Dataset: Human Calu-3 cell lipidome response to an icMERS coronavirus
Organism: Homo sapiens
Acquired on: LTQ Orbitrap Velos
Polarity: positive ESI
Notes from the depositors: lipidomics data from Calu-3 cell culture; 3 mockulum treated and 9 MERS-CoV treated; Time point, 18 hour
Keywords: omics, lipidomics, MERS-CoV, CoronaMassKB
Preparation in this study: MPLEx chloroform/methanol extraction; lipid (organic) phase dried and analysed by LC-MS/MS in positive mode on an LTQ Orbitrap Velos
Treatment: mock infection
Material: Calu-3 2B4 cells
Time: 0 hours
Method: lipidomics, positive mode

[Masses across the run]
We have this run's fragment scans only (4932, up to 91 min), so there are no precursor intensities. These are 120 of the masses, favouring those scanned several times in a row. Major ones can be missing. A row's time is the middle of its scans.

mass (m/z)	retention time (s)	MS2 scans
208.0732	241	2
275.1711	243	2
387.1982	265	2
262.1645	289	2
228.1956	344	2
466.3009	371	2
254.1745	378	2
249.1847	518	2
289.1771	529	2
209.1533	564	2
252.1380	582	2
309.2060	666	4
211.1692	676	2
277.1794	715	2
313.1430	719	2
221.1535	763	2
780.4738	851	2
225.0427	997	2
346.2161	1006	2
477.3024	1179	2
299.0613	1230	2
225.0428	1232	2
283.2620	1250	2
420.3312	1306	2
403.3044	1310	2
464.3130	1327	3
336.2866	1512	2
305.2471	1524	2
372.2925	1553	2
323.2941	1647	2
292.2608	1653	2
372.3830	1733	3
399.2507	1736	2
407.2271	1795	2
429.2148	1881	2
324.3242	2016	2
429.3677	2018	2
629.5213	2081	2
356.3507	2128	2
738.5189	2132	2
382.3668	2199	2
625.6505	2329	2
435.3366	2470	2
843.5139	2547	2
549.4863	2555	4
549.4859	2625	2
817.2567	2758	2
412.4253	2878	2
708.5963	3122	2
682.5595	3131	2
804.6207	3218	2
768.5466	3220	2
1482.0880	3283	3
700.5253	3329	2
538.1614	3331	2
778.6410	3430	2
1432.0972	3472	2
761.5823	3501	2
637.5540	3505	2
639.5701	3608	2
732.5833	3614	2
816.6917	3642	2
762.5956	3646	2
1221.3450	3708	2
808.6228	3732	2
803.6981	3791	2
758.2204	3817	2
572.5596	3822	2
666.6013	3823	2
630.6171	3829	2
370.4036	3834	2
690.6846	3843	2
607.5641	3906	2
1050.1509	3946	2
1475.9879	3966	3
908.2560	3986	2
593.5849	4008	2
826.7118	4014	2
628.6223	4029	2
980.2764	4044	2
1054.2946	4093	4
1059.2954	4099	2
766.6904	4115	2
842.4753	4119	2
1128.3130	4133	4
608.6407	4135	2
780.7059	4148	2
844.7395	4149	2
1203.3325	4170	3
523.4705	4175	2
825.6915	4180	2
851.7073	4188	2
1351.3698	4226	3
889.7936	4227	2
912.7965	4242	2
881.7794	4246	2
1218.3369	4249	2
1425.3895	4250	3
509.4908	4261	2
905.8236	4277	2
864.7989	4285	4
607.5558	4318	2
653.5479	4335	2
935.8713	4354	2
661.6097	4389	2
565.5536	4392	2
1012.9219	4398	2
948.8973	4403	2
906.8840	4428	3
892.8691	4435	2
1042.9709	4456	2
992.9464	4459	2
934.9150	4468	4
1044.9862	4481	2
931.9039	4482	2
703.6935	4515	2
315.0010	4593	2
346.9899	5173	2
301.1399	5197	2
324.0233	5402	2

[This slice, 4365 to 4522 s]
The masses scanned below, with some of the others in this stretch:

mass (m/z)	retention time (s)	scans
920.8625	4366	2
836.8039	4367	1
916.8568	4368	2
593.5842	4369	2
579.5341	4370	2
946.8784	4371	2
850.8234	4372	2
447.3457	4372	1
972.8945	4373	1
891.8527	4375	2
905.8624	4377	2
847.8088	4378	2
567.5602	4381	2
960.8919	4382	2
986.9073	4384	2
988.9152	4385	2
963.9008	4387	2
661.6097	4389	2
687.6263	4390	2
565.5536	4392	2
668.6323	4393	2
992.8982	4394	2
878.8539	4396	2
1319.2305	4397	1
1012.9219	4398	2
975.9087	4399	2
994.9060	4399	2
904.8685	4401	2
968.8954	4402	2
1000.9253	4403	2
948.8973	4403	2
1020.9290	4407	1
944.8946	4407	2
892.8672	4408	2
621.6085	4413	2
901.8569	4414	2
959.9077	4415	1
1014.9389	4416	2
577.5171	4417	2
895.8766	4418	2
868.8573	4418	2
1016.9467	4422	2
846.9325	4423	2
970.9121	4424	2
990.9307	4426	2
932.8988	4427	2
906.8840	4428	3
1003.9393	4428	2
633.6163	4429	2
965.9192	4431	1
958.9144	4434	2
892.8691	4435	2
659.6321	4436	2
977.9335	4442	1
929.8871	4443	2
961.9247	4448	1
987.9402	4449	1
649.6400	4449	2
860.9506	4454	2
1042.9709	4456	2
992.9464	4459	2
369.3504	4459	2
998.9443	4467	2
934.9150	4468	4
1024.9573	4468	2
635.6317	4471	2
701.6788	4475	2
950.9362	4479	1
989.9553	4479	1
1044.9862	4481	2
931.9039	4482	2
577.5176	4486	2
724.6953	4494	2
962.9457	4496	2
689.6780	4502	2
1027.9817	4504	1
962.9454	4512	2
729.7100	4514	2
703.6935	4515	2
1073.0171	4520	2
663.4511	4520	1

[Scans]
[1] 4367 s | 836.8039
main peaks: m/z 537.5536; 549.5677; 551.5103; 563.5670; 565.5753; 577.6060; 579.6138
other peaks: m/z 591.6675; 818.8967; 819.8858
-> Tentative composition C53H106NO5+.

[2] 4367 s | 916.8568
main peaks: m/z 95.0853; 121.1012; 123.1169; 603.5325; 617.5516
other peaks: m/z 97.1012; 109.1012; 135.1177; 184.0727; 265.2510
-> Tentative composition C59H112NO5+.

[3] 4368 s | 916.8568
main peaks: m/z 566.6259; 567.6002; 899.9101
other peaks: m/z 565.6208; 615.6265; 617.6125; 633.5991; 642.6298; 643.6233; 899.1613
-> Tentative composition C59H112NO5+. The selected precursor is its M+2 isotope peak.

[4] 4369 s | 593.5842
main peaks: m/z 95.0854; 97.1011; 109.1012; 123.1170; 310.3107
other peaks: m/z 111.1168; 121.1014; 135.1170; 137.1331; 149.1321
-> Ion C39H77O3+; neutral C39H76O3, RDBE 2; structure open.
Annotated peaks: 95.0854 C7H11+; 97.1011 C7H13+; 109.1012 C8H13+; 111.1168 C8H15+; 121.1014 C9H13+; 123.1170 C9H15+; 135.1170 C10H15+; 137.1331 C10H17+; 149.1321 C11H17+

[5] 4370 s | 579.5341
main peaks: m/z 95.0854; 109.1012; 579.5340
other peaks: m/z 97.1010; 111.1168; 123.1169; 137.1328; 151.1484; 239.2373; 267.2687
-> Tentative composition C37H71O4+.
Annotated peaks: 95.0854 C7H11+; 97.1010 C7H13+; 109.1012 C8H13+; 111.1168 C8H15+; 123.1169 C9H15+; 137.1328 C10H17+; 151.1484 C11H19+; 239.2373 C16H31O+; 267.2687 C18H35O+; 579.5340 precursor

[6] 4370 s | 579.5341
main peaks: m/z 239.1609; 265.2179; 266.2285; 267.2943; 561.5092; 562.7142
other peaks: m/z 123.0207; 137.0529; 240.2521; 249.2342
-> The ion is C37H71O4+. A better scan would help confirm this. Much of the strong signal is not assigned to this ion.

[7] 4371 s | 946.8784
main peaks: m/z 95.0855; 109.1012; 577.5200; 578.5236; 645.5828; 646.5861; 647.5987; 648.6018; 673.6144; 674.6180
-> Level 3: TG 57:2 | C60H112O6 | [M+NH4]+.
Annotated peaks: 95.0855 C7H11+; 109.1012 C8H13+; 577.5200 C37H69O4+; 645.5828 C42H77O4+; 647.5987 C42H79O4+; 673.6144 C44H81O4+; 674.6180 C44H82O4+•

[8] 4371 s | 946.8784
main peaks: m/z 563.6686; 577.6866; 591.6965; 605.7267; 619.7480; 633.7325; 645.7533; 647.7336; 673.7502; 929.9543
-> Tentative composition C60H116NO6+.

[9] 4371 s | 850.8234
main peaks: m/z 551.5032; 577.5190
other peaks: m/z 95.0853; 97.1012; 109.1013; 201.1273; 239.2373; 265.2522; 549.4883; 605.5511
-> Tentative composition C54H108NO5+. A better scan would help confirm this.

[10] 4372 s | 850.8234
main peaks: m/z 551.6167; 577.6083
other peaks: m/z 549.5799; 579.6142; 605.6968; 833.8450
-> Tentative composition C54H108NO5+. A better scan would help confirm this.

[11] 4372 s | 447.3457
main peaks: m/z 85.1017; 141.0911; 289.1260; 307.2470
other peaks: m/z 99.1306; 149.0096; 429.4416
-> Tentative composition C28H47O4+. A better scan would help confirm this. Much of the strong signal is not assigned to this ion.

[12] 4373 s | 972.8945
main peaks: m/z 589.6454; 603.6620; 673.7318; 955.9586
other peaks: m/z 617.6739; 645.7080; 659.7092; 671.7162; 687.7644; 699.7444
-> Tentative composition C62H118NO6+. A better scan would help confirm this.

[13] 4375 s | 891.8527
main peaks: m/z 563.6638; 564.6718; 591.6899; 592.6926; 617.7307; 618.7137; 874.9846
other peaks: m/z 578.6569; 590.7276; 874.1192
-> Tentative composition C57H112NO5+. The selected precursor is its M+1 isotope peak.

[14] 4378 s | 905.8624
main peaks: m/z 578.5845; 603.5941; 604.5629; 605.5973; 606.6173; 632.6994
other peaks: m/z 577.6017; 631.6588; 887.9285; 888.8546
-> Tentative composition C57H113N2O5+. This ion alone may not settle the call.
Annotated peaks: 577.6017 C38H77N2O+; 578.5845 C38H76NO2+; 605.5973 C39H77N2O2+; 606.6173 C40H80NO2+

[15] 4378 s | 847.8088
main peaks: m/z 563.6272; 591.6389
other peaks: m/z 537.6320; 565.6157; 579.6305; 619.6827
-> Tentative composition C55H107O5+. A better scan would help confirm this.

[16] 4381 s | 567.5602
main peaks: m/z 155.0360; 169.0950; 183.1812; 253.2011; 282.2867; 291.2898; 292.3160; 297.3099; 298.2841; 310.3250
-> Tentative composition C39H71N2+. A better scan would help confirm this. Much of the strong signal is not assigned to this ion.

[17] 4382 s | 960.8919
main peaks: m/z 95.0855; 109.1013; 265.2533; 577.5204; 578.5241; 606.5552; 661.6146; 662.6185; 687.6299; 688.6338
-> [M+NH4]+ of TG 58:2, C61H114O6 (rule-based lipid annotation).
Annotated peaks: 95.0855 C7H11+; 109.1013 C8H13+; 265.2533 C18H33O+; 577.5204 C37H69O4+; 661.6146 C43H81O4+; 687.6299 C45H83O4+; 688.6338 C45H84O4+•

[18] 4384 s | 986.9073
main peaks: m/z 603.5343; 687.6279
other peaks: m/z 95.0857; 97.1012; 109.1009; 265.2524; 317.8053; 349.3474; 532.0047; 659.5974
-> [M+NH4]+ of TG 60:3, C63H116O6 (rule-based lipid annotation).
Annotated peaks: 95.0857 C7H11+; 97.1012 C7H13+; 109.1009 C8H13+; 265.2524 C18H33O+; 349.3474 C24H45O+; 603.5343 C39H71O4+; 659.5974 C43H79O4+; 687.6279 C45H83O4+

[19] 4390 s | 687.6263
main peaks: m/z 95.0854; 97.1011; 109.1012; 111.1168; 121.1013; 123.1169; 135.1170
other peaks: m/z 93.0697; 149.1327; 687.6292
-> Tentative composition C45H83O4+.
Annotated peaks: 93.0697 C7H9+; 95.0854 C7H11+; 97.1011 C7H13+; 109.1012 C8H13+; 111.1168 C8H15+; 121.1013 C9H13+; 123.1169 C9H15+; 135.1170 C10H15+; 149.1327 C11H17+; 687.6292 precursor

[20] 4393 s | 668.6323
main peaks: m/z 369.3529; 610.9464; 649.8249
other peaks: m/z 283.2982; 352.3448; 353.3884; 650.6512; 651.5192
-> [M+NH4]+ of CE 18:1, C45H78O2 (rule-based lipid annotation).
Annotated peaks: 283.2982 C19H39O+; 369.3529 C27H45+

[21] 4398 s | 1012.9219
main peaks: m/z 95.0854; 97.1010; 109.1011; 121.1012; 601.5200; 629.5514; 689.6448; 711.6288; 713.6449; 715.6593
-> Level 3: TG 62:4 | C65H118O6 | [M+NH4]+.
Annotated peaks: 95.0854 C7H11+; 97.1010 C7H13+; 109.1011 C8H13+; 121.1012 C9H13+; 601.5200 C39H69O4+; 629.5514 C41H73O4+; 689.6448 C45H85O4+; 711.6288 C47H83O4+; 713.6449 C47H85O4+; 715.6593 C47H87O4+

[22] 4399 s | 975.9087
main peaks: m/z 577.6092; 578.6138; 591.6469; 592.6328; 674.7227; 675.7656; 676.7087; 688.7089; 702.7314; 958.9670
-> Tentative composition C62H120NO6+. The selected precursor is its M+1 isotope peak.

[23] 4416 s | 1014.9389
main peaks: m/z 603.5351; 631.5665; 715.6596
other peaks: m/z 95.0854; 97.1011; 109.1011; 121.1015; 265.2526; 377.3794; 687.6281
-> Level 3: TG 62:3 | C65H120O6 | [M+NH4]+.
Annotated peaks: 95.0854 C7H11+; 97.1011 C7H13+; 109.1011 C8H13+; 121.1015 C9H13+; 265.2526 C18H33O+; 377.3794 C26H49O+; 603.5351 C39H71O4+; 631.5665 C41H75O4+; 687.6281 C45H83O4+; 715.6596 C47H87O4+

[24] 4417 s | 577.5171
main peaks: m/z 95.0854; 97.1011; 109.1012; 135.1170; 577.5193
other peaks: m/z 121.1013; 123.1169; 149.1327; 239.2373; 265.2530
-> The ion is C37H69O4+. Likely class: Glycerolipids.
Annotated peaks: 95.0854 C7H11+; 97.1011 C7H13+; 109.1012 C8H13+; 121.1013 C9H13+; 123.1169 C9H15+; 135.1170 C10H15+; 149.1327 C11H17+; 239.2373 C16H31O+; 265.2530 C18H33O+; 577.5193 precursor

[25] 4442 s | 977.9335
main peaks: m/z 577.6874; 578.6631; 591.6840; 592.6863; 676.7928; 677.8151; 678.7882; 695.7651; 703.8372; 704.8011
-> Tentative composition C62H122NO6+. The selected precursor is its M+1 isotope peak.

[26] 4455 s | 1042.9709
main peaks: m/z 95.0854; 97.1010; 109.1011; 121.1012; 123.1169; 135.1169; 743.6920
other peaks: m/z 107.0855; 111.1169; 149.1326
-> Tentative composition C67H128NO6+.
Annotated peaks: 95.0854 C7H11+; 97.1010 C7H13+; 107.0855 C8H11+; 109.1011 C8H13+; 111.1169 C8H15+; 121.1012 C9H13+; 123.1169 C9H15+; 135.1169 C10H15+; 149.1326 C11H17+; 743.6920 C49H91O4+

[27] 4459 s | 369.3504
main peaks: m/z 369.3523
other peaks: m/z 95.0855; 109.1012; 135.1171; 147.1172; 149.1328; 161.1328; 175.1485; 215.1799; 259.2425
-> The ion is C27H45+. Likely class: Steroids and steroid derivatives.
Annotated peaks: 95.0855 C7H11+; 109.1012 C8H13+; 135.1171 C10H15+; 147.1172 C11H15+; 149.1328 C11H17+; 161.1328 C12H17+; 175.1485 C13H19+; 215.1799 C16H23+; 259.2425 C19H31+; 369.3523 precursor

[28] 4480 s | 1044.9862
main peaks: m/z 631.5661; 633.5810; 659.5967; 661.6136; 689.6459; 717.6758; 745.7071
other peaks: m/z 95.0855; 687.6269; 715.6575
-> Tentative composition C67H130NO6+.
Annotated peaks: 95.0855 C7H11+; 631.5661 C41H75O4+; 633.5810 C41H77O4+; 659.5967 C43H79O4+; 661.6136 C43H81O4+; 687.6269 C45H83O4+; 689.6459 C45H85O4+; 715.6575 C47H87O4+; 717.6758 C47H89O4+; 745.7071 C49H93O4+

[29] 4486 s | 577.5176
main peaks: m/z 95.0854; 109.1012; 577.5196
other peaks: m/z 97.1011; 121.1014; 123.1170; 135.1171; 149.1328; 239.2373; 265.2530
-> The ion is C37H69O4+. Likely class: Glycerolipids.
Annotated peaks: 95.0854 C7H11+; 97.1011 C7H13+; 109.1012 C8H13+; 121.1014 C9H13+; 123.1170 C9H15+; 135.1171 C10H15+; 149.1328 C11H17+; 239.2373 C16H31O+; 265.2530 C18H33O+; 577.5196 precursor

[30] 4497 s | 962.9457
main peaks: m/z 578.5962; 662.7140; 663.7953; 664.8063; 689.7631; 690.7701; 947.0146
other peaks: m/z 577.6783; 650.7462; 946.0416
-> Tentative composition C62H124NO5+. A better scan would help confirm this.

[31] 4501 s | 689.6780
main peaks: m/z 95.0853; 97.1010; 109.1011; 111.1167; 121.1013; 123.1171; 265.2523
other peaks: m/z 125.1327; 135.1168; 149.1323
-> Formula candidates: C46H89O3+, score 0.85. The first would be C46H88O3 as [M+H]+. If C46H89O3+: assigned product ions: 265.2523 C18H33O+, 149.1323 C11H17+, 135.1168 C10H15+, 125.1327 C9H17+, 123.1171 C9H15+, 121.1013 C9H13+, 111.1167 C8H15+, 109.1011 C8H13+, 97.1010 C7H13+, 95.0853 C7H11+.

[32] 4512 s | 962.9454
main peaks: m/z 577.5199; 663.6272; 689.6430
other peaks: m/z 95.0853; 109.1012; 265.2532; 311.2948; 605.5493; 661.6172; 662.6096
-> Tentative composition C62H124NO5+.
Annotated peaks: 95.0853 C7H11+; 109.1012 C8H13+; 265.2532 C18H33O+; 311.2948 C20H39O2+; 663.6272 C43H83O4+

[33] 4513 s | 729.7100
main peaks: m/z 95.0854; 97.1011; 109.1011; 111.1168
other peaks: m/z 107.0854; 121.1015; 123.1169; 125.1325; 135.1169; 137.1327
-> Tentative composition C49H93O3+. A better scan would help confirm this.
Annotated peaks: 95.0854 C7H11+; 97.1011 C7H13+; 107.0854 C8H11+; 109.1011 C8H13+; 111.1168 C8H15+; 121.1015 C9H13+; 123.1169 C9H15+; 125.1325 C9H17+; 135.1169 C10H15+; 137.1327 C10H17+

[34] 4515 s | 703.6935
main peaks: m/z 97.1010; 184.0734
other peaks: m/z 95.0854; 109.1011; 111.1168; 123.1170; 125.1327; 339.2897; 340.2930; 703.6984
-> By mass alone: 125.1327 C9H17+, 123.1170 C9H15+, 111.1168 C8H15+, 109.1011 C8H13+, 97.1010 C7H13+, 95.0854 C7H11+.

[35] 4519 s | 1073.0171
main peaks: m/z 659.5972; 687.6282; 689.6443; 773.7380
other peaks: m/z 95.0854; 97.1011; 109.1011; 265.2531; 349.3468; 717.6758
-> Tentative composition C69H134NO6+.
Annotated peaks: 95.0854 C7H11+; 97.1011 C7H13+; 109.1011 C8H13+; 265.2531 C18H33O+; 349.3468 C24H45O+; 659.5972 C43H79O4+; 687.6282 C45H83O4+; 689.6443 C45H85O4+; 717.6758 C47H89O4+; 773.7380 C51H97O4+

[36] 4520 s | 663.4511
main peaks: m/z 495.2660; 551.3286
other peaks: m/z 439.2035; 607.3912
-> [M+H]+ of Tris(2,4-di-tert-butylphenyl)phosphate (C42H63O4P); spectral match. c1(C(C)(C)C)ccc(OP(=O)(Oc2ccc(C(C)(C)C)cc2C(C)(C)C)Oc2ccc(C(C)(C)C)cc2C(C)(C)C)c(C(C)(C)C)c1. (Organic phosphoric acids and derivatives).
Annotated peaks: 439.2035 C26H32O4P+; 495.2660 C30H40O4P+; 551.3286 C34H48O4P+; 607.3912 C38H56O4P+ (C4H8 lost)

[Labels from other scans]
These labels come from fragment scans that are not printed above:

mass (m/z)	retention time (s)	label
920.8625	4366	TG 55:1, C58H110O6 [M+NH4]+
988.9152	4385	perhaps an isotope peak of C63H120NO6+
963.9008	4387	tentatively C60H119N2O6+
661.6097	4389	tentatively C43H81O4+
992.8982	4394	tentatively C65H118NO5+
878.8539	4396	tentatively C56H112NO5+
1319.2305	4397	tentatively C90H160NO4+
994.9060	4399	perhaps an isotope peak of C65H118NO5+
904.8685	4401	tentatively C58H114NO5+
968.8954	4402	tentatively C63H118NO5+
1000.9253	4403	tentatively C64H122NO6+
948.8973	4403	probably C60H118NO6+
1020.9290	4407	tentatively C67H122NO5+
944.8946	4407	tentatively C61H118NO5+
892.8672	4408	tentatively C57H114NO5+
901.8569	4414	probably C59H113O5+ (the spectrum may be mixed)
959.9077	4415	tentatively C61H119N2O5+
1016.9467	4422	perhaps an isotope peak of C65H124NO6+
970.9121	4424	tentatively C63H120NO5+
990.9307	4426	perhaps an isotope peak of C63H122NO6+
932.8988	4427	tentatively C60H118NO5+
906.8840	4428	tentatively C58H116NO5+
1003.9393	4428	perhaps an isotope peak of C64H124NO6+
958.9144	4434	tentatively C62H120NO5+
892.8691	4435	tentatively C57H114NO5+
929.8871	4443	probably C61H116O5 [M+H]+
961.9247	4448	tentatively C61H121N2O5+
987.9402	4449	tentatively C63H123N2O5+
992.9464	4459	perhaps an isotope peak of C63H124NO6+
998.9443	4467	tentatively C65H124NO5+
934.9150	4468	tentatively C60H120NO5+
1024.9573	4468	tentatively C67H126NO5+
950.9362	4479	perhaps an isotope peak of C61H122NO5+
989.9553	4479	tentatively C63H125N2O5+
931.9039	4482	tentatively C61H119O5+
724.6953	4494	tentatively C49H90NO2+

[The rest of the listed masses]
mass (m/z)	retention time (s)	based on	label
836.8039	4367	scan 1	tentatively C53H106NO5+
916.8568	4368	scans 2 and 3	perhaps an isotope peak of C59H112NO5+
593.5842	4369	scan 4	C39H77O3+
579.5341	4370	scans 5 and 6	tentatively C37H71O4+
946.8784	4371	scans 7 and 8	TG 57:2, C60H112O6 [M+NH4]+
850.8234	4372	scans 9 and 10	tentatively C54H108NO5+
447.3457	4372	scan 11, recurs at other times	tentatively C28H47O4+ (the spectrum may be mixed) (perhaps background, or a peak's tail)
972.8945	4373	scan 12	tentatively C62H118NO6+
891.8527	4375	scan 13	perhaps an isotope peak of C57H112NO5+
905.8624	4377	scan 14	tentatively C57H113N2O5+
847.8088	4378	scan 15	tentatively C55H107O5+
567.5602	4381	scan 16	tentatively C39H71N2+ (the spectrum may be mixed)
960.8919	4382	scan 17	TG 58:2, C61H114O6 [M+NH4]+
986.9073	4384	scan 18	TG 60:3, C63H116O6 [M+NH4]+
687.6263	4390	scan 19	tentatively C45H83O4+
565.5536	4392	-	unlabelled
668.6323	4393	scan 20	CE 18:1, C45H78O2 [M+NH4]+
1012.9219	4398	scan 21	TG 62:4, C65H118O6 [M+NH4]+
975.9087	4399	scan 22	perhaps an isotope peak of C62H120NO6+
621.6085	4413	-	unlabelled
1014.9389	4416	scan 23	TG 62:3, C65H120O6 [M+NH4]+
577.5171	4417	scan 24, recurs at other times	C37H69O4+ (perhaps background, or a peak's tail)
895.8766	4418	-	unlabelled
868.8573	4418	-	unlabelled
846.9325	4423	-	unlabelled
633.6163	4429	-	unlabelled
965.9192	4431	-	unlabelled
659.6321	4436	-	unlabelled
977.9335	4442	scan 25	perhaps an isotope peak of C62H122NO6+
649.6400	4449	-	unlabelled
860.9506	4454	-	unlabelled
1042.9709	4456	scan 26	tentatively C67H128NO6+
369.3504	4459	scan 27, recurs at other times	C27H45+ (perhaps background, or a peak's tail)
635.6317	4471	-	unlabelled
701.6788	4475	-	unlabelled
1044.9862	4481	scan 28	tentatively C67H130NO6+
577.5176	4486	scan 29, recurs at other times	C37H69O4+ (perhaps background, or a peak's tail)
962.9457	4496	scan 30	tentatively C62H124NO5+
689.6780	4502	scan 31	unlabelled
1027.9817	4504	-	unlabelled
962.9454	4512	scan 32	tentatively C62H124NO5+
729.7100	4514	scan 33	tentatively C49H93O3+
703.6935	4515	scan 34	unlabelled
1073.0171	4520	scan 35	tentatively C69H134NO6+
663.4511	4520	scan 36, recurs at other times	putatively Tris(2,4-di-tert-butylphenyl)phosphate, C42H63O4P [M+H]+, usually a lab contaminant (perhaps background, or a peak's tail)